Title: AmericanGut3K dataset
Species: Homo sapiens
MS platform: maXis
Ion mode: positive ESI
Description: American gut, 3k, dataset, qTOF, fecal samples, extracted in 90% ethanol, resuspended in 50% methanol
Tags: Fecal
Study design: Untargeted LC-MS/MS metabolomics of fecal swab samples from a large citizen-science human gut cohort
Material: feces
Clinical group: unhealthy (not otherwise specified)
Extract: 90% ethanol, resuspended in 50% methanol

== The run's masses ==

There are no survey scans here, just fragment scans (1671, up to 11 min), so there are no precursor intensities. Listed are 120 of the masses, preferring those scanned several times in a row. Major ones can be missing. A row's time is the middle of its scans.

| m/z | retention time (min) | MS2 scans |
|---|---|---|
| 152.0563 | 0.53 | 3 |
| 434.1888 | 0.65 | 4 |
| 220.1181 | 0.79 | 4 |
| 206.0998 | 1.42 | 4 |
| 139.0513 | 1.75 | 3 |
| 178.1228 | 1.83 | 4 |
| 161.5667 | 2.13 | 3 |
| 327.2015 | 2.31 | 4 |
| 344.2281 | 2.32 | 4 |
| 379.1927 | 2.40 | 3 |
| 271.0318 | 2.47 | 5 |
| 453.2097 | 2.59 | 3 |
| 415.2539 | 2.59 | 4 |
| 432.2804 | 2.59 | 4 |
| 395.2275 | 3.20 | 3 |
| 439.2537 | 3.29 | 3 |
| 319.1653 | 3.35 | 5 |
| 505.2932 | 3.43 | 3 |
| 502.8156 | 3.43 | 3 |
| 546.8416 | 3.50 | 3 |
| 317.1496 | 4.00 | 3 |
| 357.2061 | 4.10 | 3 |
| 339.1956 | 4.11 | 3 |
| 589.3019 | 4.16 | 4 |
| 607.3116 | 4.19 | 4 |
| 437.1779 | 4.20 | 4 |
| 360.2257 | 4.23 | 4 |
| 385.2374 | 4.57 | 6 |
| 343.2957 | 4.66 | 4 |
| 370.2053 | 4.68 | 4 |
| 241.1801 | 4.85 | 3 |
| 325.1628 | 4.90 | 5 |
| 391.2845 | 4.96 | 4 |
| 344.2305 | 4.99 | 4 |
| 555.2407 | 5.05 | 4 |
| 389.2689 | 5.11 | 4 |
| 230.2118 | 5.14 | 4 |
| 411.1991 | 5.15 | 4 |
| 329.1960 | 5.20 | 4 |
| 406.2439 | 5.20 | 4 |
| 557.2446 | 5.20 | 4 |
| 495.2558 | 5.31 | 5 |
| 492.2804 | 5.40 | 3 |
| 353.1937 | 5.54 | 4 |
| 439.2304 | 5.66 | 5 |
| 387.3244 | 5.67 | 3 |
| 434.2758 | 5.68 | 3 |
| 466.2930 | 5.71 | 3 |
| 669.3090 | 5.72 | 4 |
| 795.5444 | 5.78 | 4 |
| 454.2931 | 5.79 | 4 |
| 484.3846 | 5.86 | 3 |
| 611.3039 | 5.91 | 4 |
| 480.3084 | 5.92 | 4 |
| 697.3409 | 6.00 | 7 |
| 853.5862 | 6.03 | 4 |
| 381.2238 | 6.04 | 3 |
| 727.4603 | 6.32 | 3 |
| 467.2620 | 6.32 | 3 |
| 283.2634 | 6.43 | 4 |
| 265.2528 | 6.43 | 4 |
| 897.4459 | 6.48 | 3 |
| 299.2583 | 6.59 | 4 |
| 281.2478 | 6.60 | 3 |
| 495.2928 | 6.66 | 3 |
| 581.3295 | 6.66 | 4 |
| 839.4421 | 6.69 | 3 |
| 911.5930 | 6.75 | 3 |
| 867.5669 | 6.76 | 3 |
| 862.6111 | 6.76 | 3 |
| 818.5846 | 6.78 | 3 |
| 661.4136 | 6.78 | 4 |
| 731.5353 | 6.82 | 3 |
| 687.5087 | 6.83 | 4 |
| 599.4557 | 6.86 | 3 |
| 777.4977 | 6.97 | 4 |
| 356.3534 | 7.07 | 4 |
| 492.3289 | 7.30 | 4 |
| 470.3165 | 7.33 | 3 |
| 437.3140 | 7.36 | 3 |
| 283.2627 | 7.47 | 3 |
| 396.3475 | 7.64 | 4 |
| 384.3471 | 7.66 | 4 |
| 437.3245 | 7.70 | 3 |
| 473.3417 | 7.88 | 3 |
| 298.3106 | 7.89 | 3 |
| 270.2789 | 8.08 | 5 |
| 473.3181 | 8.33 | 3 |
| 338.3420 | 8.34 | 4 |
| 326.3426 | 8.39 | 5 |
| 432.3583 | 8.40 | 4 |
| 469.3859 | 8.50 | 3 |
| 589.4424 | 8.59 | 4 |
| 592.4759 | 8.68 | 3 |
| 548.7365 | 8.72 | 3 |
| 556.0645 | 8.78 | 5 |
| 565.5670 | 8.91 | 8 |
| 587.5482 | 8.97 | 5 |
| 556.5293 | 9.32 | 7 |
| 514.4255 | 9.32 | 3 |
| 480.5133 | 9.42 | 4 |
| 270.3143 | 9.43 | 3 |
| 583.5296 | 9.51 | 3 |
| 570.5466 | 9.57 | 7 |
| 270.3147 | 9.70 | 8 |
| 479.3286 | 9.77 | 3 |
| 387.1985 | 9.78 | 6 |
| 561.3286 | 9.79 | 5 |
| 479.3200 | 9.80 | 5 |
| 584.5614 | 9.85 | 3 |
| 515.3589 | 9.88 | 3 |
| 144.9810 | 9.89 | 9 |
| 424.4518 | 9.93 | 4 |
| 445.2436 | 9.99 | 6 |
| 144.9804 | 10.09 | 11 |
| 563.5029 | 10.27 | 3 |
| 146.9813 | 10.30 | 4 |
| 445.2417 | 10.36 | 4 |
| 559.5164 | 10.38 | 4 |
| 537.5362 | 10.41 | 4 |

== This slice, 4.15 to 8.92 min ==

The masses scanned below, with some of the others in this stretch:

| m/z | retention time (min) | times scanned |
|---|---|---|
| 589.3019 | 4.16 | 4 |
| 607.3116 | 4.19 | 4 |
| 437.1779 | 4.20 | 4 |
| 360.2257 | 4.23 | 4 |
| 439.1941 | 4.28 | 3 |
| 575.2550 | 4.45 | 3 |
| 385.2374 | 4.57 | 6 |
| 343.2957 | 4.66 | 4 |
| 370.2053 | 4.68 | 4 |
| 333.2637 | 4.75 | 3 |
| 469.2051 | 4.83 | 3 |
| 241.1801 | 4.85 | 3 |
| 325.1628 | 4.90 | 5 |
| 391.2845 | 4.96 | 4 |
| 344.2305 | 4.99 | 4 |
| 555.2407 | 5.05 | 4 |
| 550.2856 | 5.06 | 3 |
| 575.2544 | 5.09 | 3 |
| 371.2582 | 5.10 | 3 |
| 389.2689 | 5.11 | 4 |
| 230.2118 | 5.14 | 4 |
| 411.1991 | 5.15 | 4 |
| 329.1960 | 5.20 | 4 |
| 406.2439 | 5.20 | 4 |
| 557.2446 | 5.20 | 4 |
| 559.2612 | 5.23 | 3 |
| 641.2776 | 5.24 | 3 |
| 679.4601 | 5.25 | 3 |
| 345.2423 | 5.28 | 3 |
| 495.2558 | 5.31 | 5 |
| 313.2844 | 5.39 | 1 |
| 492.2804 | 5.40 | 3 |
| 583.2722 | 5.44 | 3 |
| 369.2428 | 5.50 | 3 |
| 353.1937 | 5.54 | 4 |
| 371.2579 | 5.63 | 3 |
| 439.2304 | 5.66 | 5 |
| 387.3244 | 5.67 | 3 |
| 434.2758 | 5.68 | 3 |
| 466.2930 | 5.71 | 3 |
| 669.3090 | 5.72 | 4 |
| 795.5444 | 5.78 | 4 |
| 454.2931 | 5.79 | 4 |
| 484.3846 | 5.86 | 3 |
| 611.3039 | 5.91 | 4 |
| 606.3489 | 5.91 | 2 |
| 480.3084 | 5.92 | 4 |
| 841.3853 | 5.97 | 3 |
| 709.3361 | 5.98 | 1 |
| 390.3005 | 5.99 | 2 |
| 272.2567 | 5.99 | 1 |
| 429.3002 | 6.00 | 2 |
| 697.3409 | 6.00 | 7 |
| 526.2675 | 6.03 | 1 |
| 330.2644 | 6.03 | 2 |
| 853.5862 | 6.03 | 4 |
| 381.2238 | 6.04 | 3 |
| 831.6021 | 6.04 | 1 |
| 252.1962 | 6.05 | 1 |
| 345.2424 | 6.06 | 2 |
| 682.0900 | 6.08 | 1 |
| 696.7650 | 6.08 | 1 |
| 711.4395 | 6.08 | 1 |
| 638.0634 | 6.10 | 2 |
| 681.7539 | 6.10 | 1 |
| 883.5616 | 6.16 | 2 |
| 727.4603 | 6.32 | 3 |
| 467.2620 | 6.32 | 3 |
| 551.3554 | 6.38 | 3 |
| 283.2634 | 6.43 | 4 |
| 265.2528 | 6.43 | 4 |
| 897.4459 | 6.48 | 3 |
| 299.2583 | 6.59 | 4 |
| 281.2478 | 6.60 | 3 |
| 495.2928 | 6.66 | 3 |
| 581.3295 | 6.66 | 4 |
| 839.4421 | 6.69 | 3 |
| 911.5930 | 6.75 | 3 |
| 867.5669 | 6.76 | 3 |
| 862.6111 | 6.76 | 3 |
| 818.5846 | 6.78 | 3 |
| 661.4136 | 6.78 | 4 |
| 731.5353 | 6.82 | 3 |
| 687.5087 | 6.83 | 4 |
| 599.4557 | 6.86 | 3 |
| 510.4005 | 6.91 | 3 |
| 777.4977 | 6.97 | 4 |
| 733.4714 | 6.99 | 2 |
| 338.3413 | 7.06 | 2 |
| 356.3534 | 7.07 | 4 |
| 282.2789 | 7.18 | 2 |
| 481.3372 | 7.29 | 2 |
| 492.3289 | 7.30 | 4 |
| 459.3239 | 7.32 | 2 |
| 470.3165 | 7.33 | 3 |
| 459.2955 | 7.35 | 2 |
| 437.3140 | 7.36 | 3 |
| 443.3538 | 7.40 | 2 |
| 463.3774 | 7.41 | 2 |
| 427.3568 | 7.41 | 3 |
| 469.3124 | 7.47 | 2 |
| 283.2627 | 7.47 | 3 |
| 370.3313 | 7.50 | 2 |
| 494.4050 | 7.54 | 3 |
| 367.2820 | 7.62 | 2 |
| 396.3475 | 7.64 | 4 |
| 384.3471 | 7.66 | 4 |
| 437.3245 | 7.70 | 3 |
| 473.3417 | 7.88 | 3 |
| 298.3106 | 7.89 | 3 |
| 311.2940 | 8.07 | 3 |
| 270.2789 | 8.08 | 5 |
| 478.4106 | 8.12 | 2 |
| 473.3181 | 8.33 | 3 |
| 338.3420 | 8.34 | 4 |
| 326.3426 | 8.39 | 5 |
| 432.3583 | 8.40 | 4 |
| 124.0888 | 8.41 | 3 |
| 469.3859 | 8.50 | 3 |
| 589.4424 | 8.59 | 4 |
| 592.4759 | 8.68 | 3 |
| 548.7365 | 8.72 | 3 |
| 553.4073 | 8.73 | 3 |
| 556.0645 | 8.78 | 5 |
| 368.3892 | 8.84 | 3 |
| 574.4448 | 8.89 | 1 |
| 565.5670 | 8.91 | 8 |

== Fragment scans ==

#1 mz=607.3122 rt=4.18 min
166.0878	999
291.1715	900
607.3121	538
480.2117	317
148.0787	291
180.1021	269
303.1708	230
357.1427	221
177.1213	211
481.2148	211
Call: Tentative composition C33H43N4O7+. A better scan would help confirm this.
Annotated peaks:
180.1021 = C10H14NO2+
291.1715 = C16H23N2O3+
303.1708 = C17H23N2O3+
357.1427 = C19H21N2O5+
480.2117 = C26H30N3O6+
607.3121 = C33H43N4O7+ precursor

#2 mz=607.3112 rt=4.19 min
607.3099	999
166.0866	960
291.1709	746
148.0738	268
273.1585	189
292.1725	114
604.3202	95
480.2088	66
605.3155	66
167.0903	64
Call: Ion C33H43N4O7+, likely [M+H]+ of C33H42N4O7; structure open.
Annotated peaks:
148.0738 = C7H8N4+•
166.0866 = C9H12NO2+
273.1585 = C16H21N2O2+
291.1709 = C16H23N2O3+
480.2088 = C26H30N3O6+
607.3099 = C33H43N4O7+ precursor

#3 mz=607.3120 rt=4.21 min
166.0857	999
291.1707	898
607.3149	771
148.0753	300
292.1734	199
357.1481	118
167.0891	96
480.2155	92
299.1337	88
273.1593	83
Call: Ion C33H43N4O7+, likely [M+H]+ of C33H42N4O7; structure open. Class: Tetrapyrroles and derivatives.
Annotated peaks:
148.0753 = C9H10NO+
166.0857 = C9H12NO2+
273.1593 = C16H21N2O2+
291.1707 = C16H23N2O3+
299.1337 = C12H19N4O5+
357.1481 = C24H21O3+
480.2155 = C31H30NO4+
607.3149 = C33H43N4O7+ precursor

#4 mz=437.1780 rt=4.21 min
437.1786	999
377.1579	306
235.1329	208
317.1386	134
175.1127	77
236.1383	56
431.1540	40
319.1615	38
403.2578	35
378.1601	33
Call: Tentative composition C20H30NaO9+.
Annotated peaks:
235.1329 = C14H19O3+
317.1386 = C18H21O5+
437.1786 = C20H30NaO9+ precursor

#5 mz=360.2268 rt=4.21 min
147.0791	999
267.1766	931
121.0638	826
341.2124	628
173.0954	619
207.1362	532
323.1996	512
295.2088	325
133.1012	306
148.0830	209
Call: Fragments with one fitting formula: 133.1012 C10H13+.

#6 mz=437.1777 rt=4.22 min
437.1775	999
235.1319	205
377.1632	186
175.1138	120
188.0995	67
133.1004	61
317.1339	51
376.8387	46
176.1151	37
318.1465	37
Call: Ion formula C20H30NaO9+; adduct and structure open. A better scan would help confirm this.

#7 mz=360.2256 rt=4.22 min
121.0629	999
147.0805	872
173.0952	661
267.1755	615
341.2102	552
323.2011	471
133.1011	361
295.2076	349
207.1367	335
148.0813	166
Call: Fragments with one fitting formula: 133.1011 C10H13+.

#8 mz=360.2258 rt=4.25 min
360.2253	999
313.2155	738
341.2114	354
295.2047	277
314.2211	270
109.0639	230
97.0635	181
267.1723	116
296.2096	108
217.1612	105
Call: Not annotated.

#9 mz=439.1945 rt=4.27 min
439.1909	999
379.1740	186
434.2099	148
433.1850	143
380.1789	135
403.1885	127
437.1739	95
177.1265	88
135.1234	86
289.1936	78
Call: Ion formula C20H32NaO9+; adduct and structure open. A better scan would help confirm this.

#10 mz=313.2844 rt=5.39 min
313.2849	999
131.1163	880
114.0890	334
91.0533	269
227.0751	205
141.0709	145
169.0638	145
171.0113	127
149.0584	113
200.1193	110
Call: Tentative composition C18H37N2O2+.

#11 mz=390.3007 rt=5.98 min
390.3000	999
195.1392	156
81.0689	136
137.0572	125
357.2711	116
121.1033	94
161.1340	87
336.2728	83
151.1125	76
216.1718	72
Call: Ion formula C24H40NO3+; adduct and structure open.

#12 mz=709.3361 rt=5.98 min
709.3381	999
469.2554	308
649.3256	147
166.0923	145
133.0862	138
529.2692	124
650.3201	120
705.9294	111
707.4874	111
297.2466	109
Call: Tentative composition C34H54NaO14+. A better scan would help confirm this.

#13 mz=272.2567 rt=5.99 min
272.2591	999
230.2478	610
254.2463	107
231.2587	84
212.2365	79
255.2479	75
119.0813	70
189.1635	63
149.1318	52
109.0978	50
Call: Ion formula C16H34NO2+; adduct and structure open. A better scan would help confirm this.
Possible structures for C16H33NO2 [M+H]+ (probability):
12% N-dodecyl-N-(2-hydroxyethyl)acetamide, CCCCCCCCCCCCN(CCO)C(C)=O
88% none of these
Annotated peaks:
149.1318 = C11H17+
212.2365 = C14H30N+ loss of C2H4O2
230.2478 = C14H32NO+ loss of C2H2O
254.2463 = C16H32NO+ loss of H2O
272.2591 = C16H34NO2+ precursor

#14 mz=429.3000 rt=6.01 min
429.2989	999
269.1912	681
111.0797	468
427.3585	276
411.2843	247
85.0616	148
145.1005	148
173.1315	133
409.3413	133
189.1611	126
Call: Ion formula C27H41O4+; adduct and structure open.

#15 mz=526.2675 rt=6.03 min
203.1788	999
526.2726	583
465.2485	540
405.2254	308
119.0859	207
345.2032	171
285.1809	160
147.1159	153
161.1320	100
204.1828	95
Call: Fragments with one fitting formula: 161.1320 C12H17+, 147.1159 C11H15+, 119.0859 C9H11+.

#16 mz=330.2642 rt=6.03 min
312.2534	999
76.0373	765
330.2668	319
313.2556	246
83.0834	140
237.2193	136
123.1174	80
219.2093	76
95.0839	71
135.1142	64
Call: Ion formula C18H36NO4+; adduct and structure open. A better scan would help confirm this.

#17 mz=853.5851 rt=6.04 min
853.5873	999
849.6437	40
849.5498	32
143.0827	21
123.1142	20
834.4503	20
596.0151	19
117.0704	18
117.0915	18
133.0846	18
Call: Tentative composition C42H86NaO15+. Another ion of the same compound would help confirm this.

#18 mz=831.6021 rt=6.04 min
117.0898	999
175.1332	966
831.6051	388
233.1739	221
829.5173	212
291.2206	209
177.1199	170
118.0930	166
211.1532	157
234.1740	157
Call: Likely CC(O)COC(C)COC(C)COC(C)COC(C)COC(C)COC(C)COC(C)COC(C)COC(C)COC(C)COC(C)COC(C)COC(C)CO (C42H86O15, [M+H]+). A better scan would help confirm this.
Possible structures for C42H86O15 [M+H]+ (probability):
71% CC(O)COC(C)COC(C)COC(C)COC(C)COC(C)COC(C)COC(C)COC(C)COC(C)COC(C)COC(C)COC(C)COC(C)CO
29% none of these
Annotated peaks:
117.0898 = C6H13O2+
175.1332 = C9H19O3+
233.1739 = C12H25O4+
831.6051 = C42H87O15+ precursor

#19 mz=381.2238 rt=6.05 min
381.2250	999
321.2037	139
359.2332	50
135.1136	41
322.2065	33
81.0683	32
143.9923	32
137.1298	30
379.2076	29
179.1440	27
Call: Tentative composition C19H34NaO6+.

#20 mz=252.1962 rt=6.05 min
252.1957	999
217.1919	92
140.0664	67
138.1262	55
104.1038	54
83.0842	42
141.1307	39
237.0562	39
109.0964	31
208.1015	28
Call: Tentative composition C15H26NO2+.

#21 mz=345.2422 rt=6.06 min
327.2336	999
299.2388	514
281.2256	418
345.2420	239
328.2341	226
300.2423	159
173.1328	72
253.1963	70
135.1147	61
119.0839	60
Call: Ion formula C22H33O3+; adduct and structure open. A better scan would help confirm this.

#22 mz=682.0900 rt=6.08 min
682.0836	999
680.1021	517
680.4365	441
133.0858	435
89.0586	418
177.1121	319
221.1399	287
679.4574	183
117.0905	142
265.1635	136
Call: Fragments with one fitting formula: 89.0586 C4H9O2+.

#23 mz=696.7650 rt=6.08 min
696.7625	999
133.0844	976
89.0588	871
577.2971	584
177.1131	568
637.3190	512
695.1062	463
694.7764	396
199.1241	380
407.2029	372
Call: Fragments with one fitting formula: 89.0588 C4H9O2+.

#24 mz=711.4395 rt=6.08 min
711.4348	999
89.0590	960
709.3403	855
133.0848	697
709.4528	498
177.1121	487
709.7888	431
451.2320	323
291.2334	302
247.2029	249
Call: Fragments with one fitting formula: 89.0590 C4H9O2+.

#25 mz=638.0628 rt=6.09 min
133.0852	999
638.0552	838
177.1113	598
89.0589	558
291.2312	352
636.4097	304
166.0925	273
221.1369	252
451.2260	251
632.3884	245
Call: Fragments with one fitting formula: 89.0589 C4H9O2+.

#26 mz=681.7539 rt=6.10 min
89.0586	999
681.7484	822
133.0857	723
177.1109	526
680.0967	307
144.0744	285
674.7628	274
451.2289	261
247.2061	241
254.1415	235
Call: Fragments with one fitting formula: 89.0586 C4H9O2+.

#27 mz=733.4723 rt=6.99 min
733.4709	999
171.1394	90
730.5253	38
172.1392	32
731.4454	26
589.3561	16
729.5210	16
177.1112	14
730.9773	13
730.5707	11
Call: Tentative composition C36H70NaO13+. A better scan would help confirm this.

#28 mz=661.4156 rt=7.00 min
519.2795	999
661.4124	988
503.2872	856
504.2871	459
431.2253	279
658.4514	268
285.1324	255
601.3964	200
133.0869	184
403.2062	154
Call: Tentative composition C32H62NaO12+. A better scan would help confirm this.

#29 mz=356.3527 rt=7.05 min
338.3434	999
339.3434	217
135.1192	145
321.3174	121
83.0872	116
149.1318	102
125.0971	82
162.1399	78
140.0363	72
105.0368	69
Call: Tentative composition C22H46NO2+. A better scan would help confirm this.

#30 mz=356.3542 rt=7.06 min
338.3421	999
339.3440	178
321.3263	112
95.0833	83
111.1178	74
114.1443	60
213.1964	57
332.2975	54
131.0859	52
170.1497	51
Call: Tentative composition C22H46NO2+.
Annotated peaks:
338.3421 = C22H44NO+ loss of H2O

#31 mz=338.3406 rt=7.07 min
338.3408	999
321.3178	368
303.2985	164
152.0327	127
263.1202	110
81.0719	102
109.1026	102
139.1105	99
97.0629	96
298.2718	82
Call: Tentative composition C22H44NO+.

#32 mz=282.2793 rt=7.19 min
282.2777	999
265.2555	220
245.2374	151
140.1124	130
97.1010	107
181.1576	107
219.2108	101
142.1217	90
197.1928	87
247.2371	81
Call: Ion C18H36NO+, likely [M+H]+ of C18H35NO; structure open.

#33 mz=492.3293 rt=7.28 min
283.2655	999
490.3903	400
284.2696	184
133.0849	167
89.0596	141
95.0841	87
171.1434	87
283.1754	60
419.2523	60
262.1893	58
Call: Tentative composition C28H46NO6+. A better scan would help confirm this.

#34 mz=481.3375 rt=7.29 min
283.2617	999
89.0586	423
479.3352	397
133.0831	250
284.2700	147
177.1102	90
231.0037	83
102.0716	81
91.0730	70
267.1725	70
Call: Fragments with one fitting formula: 89.0586 C4H9O2+.

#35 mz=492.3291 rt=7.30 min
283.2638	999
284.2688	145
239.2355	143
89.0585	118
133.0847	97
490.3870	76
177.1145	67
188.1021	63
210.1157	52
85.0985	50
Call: Tentative composition C28H46NO6+. A better scan would help confirm this.
Annotated peaks:
239.2355 = C16H31O+
283.2638 = C18H35O2+

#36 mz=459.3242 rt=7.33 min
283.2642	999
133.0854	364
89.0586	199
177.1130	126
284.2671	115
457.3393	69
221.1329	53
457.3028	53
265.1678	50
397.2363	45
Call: Tentative composition C27H43N2O4+. A better scan would help confirm this.
Annotated peaks:
221.1329 = C17H17+
283.2642 = C18H35O2+

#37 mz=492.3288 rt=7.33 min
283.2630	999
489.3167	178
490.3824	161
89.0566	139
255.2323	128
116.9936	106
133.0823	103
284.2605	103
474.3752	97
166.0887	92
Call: Tentative composition C28H46NO6+. A better scan would help confirm this.
Annotated peaks:
255.2323 = C16H31O2+
283.2630 = C18H35O2+

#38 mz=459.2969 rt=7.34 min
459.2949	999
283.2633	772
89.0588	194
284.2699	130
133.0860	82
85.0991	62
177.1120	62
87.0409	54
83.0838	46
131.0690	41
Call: Tentative composition C24H43O8+. A better scan would help confirm this.
Annotated peaks:
89.0588 = C4H9O2+
131.0690 = C6H11O3+
133.0860 = C6H13O3+
177.1120 = C8H17O4+
283.2633 = C18H35O2+
459.2949 = C24H43O8+ precursor

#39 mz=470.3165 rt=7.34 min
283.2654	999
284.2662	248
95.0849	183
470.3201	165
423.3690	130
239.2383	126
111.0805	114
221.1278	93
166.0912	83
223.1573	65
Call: Fragments with one fitting formula: 111.0805 C7H11O+, 95.0849 C7H11+.

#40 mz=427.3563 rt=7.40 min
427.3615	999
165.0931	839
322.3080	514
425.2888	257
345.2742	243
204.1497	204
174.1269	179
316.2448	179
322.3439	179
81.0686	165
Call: Fragments with one fitting formula: 174.1269 C12H16N+.

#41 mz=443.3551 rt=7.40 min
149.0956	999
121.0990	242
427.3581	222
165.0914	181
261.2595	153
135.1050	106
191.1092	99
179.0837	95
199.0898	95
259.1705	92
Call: Ion formula C29H47O3+; adduct and structure open. A better scan would help confirm this.
Annotated peaks:
149.0956 = C10H13O+
165.0914 = C10H13O2+

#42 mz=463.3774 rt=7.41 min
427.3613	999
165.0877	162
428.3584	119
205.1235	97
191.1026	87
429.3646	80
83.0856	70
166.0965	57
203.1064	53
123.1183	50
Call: Tentative composition C29H51O4+.

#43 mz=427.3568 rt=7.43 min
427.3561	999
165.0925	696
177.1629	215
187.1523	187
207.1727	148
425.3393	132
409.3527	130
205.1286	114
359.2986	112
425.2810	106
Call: Tentative composition C29H47O2+.

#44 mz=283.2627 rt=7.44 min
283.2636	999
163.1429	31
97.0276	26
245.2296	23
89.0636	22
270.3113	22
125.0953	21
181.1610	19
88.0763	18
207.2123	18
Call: Ion formula C18H35O2+; adduct and structure open. A better scan would help confirm this.

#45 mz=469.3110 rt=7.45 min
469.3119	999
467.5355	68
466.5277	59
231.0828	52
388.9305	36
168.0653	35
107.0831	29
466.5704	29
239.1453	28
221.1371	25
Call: Tentative composition C24H46NaO7+. Another ion of the same compound would help confirm this.

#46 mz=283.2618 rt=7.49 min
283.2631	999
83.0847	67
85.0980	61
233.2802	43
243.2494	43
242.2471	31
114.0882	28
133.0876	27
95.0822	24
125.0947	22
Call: Ion formula C18H35O2+; adduct and structure open. A better scan would help confirm this.

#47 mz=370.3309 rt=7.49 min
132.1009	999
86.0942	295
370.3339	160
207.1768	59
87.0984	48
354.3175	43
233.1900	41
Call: Ion formula C22H44NO3+; adduct and structure open. A better scan would help confirm this.
Annotated peaks:
132.1009 = C6H14NO2+
370.3339 = C22H44NO3+ precursor

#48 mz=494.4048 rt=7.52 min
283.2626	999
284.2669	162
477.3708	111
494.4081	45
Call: Ion formula C26H56NO7+; adduct and structure open. Some main peaks are unassigned, so the spectrum may be mixed.

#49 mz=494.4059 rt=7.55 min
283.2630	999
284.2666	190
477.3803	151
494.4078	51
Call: Ion formula C26H56NO7+; adduct and structure open. Some main peaks are unassigned, so the spectrum may be mixed.

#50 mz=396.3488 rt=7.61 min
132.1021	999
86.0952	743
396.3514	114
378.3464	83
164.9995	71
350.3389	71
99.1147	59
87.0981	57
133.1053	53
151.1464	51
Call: Ion C24H46NO3+, likely [M+H]+ of C24H45NO3; structure open.
Annotated peaks:
86.0952 = C5H12N+
132.1021 = C6H14NO2+
350.3389 = C23H44NO+ loss of CH2O2

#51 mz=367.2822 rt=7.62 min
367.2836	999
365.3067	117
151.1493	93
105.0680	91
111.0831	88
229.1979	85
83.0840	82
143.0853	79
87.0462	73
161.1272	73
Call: Tentative composition C20H40NaO4+. A better scan would help confirm this.

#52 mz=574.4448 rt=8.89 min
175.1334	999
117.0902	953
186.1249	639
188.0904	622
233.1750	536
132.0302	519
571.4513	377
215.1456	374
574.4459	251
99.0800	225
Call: Unassigned.

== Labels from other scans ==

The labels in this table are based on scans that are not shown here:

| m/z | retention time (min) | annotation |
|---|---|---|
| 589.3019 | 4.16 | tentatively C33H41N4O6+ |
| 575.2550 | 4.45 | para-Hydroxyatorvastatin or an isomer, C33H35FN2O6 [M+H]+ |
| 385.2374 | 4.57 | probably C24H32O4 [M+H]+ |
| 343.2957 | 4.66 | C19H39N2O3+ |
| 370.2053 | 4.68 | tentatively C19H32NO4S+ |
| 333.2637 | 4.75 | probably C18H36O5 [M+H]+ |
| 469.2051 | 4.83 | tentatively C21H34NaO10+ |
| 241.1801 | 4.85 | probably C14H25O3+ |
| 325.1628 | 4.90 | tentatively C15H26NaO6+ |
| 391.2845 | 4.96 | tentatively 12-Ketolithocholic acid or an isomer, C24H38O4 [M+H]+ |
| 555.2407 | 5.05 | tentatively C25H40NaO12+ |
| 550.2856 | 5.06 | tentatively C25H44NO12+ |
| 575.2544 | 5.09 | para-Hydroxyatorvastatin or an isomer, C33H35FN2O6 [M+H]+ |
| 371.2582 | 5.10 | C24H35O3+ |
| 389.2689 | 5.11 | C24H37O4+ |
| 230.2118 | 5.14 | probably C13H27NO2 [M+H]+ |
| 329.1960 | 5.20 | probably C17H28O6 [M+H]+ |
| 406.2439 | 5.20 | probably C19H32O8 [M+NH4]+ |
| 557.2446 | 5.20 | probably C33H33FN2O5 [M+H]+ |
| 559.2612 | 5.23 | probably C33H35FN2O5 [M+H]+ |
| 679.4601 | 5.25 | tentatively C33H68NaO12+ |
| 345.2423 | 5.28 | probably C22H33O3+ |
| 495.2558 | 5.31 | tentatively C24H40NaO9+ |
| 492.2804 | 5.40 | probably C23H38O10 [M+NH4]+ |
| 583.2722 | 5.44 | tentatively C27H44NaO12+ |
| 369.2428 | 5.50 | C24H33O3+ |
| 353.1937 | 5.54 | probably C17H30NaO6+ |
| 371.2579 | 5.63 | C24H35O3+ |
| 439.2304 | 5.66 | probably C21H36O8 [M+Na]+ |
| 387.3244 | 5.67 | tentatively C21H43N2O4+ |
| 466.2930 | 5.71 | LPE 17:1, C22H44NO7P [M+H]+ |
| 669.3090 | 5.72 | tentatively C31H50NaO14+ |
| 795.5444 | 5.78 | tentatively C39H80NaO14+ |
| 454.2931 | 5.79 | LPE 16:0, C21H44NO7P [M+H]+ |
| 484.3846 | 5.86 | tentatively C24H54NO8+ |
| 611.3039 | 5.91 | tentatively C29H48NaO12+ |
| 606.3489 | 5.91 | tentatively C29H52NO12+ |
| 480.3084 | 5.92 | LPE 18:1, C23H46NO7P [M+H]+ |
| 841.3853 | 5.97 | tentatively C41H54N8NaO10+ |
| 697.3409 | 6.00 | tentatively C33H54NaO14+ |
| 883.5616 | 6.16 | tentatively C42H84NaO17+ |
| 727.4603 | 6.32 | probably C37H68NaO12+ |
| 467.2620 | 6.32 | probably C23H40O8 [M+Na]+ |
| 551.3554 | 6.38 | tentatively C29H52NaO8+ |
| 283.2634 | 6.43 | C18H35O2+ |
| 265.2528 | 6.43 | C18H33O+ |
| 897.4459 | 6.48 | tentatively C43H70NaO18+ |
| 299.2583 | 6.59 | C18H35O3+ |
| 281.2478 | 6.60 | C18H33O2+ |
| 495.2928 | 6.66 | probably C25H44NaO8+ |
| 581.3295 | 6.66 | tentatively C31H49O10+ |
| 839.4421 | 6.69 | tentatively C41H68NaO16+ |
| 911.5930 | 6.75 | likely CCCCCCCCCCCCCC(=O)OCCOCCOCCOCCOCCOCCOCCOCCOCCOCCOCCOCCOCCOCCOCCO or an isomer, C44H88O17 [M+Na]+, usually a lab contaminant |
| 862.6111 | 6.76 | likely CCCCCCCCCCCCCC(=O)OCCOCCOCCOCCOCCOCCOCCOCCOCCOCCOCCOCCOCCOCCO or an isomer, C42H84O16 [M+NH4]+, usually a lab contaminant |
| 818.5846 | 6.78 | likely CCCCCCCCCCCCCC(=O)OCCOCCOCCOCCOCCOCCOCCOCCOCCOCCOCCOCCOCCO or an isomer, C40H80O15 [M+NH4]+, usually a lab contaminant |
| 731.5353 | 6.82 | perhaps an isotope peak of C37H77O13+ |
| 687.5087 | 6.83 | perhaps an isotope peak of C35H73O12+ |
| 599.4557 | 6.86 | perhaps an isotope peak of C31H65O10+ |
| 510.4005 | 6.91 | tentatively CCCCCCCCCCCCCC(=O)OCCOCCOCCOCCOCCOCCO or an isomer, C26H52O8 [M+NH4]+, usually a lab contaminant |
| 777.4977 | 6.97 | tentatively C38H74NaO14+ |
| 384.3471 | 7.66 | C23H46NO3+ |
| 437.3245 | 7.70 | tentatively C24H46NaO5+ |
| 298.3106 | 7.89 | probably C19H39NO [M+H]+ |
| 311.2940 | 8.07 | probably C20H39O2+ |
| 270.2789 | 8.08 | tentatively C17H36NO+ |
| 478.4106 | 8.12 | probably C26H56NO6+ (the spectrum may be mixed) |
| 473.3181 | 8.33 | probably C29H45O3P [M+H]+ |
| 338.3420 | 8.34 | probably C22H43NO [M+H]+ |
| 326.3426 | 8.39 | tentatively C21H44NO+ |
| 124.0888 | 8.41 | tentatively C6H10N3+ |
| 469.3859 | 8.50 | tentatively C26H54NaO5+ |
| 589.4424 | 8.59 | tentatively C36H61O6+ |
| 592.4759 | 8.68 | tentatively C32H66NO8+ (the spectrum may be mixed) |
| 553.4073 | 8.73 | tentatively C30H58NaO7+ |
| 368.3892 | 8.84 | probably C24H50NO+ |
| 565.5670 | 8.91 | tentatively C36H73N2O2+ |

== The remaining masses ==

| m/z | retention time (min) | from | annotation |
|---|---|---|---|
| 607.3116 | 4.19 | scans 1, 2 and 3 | probably C33H42N4O7 [M+H]+ |
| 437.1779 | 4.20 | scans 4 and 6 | tentatively C20H30NaO9+ |
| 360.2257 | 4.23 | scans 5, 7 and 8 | unlabelled |
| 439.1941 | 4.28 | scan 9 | probably C20H32NaO9+ |
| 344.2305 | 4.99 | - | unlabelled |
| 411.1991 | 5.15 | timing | probably [M+Na]+ of the molecule that gives 406.2439 (C19H32O8) |
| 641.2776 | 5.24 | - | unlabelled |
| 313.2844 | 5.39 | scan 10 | tentatively C18H37N2O2+ |
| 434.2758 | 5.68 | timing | probably [M+NH4]+ of the molecule that gives 439.2304 (C21H36O8) |
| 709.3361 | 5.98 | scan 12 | tentatively C34H54NaO14+ |
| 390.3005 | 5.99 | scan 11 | probably C24H40NO3+ |
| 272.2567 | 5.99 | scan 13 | probably C16H34NO2+ |
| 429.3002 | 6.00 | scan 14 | probably C27H41O4+ |
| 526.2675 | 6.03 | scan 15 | unlabelled |
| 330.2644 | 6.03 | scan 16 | probably C18H36NO4+ |
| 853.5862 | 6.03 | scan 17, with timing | probably [M+Na]+ of the molecule that gives 831.6021 (C42H86O15), usually a lab contaminant |
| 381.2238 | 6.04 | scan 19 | tentatively C19H34NaO6+ |
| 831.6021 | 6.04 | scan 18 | likely CC(O)COC(C)COC(C)COC(C)COC(C)COC(C)COC(C)COC(C)COC(C)COC(C)COC(C)COC(C)COC(C)COC(C)CO, C42H86O15 [M+H]+, usually a lab contaminant |
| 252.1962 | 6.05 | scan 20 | tentatively C15H26NO2+ |
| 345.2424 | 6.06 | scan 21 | probably C22H33O3+ |
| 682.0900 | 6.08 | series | probably an ethoxylated polymer, one of a series 44.026 Da apart in neutral mass |
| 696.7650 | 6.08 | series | probably an ethoxylated polymer, one of a series 44.026 Da apart in neutral mass |
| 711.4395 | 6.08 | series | probably an ethoxylated polymer, one of a series 44.026 Da apart in neutral mass |
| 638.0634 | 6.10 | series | probably an ethoxylated polymer, one of a series 44.026 Da apart in neutral mass |
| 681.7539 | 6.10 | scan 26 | unlabelled |
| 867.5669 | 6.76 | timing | probably [M+Na]+ of the molecule that gives 862.6111 (C42H84O16), usually a lab contaminant |
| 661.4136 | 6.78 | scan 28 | tentatively C32H62NaO12+, in a PEG-type series, so probably a contaminant |
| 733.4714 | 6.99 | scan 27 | tentatively C36H70NaO13+ |
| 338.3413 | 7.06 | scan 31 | tentatively C22H44NO+ |
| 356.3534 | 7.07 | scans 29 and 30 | tentatively C22H46NO2+ |
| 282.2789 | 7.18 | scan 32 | probably C18H35NO [M+H]+ |
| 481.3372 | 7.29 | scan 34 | unlabelled |
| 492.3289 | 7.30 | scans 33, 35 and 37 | tentatively C28H46NO6+ |
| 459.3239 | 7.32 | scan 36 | tentatively C27H43N2O4+ |
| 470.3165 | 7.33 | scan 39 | unlabelled |
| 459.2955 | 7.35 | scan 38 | tentatively C24H43O8+ |
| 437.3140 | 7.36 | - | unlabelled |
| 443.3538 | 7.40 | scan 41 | probably C29H47O3+ |
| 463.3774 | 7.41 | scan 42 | tentatively C29H51O4+ |
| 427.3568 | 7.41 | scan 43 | tentatively C29H47O2+ |
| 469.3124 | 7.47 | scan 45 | tentatively C24H46NaO7+ |
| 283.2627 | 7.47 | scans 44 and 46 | probably C18H35O2+ |
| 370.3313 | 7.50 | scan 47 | probably C22H44NO3+ |
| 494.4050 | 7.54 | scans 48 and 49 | probably C26H56NO7+ (the spectrum may be mixed) |
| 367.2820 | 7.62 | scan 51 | tentatively C20H40NaO4+ |
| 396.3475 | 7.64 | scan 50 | probably C24H45NO3 [M+H]+ |
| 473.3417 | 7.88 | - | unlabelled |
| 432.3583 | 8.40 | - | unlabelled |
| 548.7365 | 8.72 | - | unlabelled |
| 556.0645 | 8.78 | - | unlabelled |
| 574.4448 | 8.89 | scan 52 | unlabelled |

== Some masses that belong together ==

- At 5.20 min, 2 masses probably come from one molecule, C19H32O8: 406.2439 [M+NH4]+ and 411.1991 [M+Na]+.
- At 5.66 min, 2 masses probably come from one molecule, C21H36O8: 439.2304 [M+Na]+ and 434.2758 [M+NH4]+.
- At 6.04 min, 2 masses probably come from one molecule, likely CC(O)COC(C)COC(C)COC(C)COC(C)COC(C)COC(C)COC(C)COC(C)COC(C)COC(C)COC(C)COC(C)COC(C)CO (C42H86O15), usually a lab contaminant: 831.6021 [M+H]+ and 853.5862 [M+Na]+.
- At 6.76 min, 2 masses probably come from one molecule, likely CCCCCCCCCCCCCC(=O)OCCOCCOCCOCCOCCOCCOCCOCCOCCOCCOCCOCCOCCOCCO or an isomer (C42H84O16), usually a lab contaminant: 862.6111 [M+NH4]+ and 867.5669 [M+Na]+.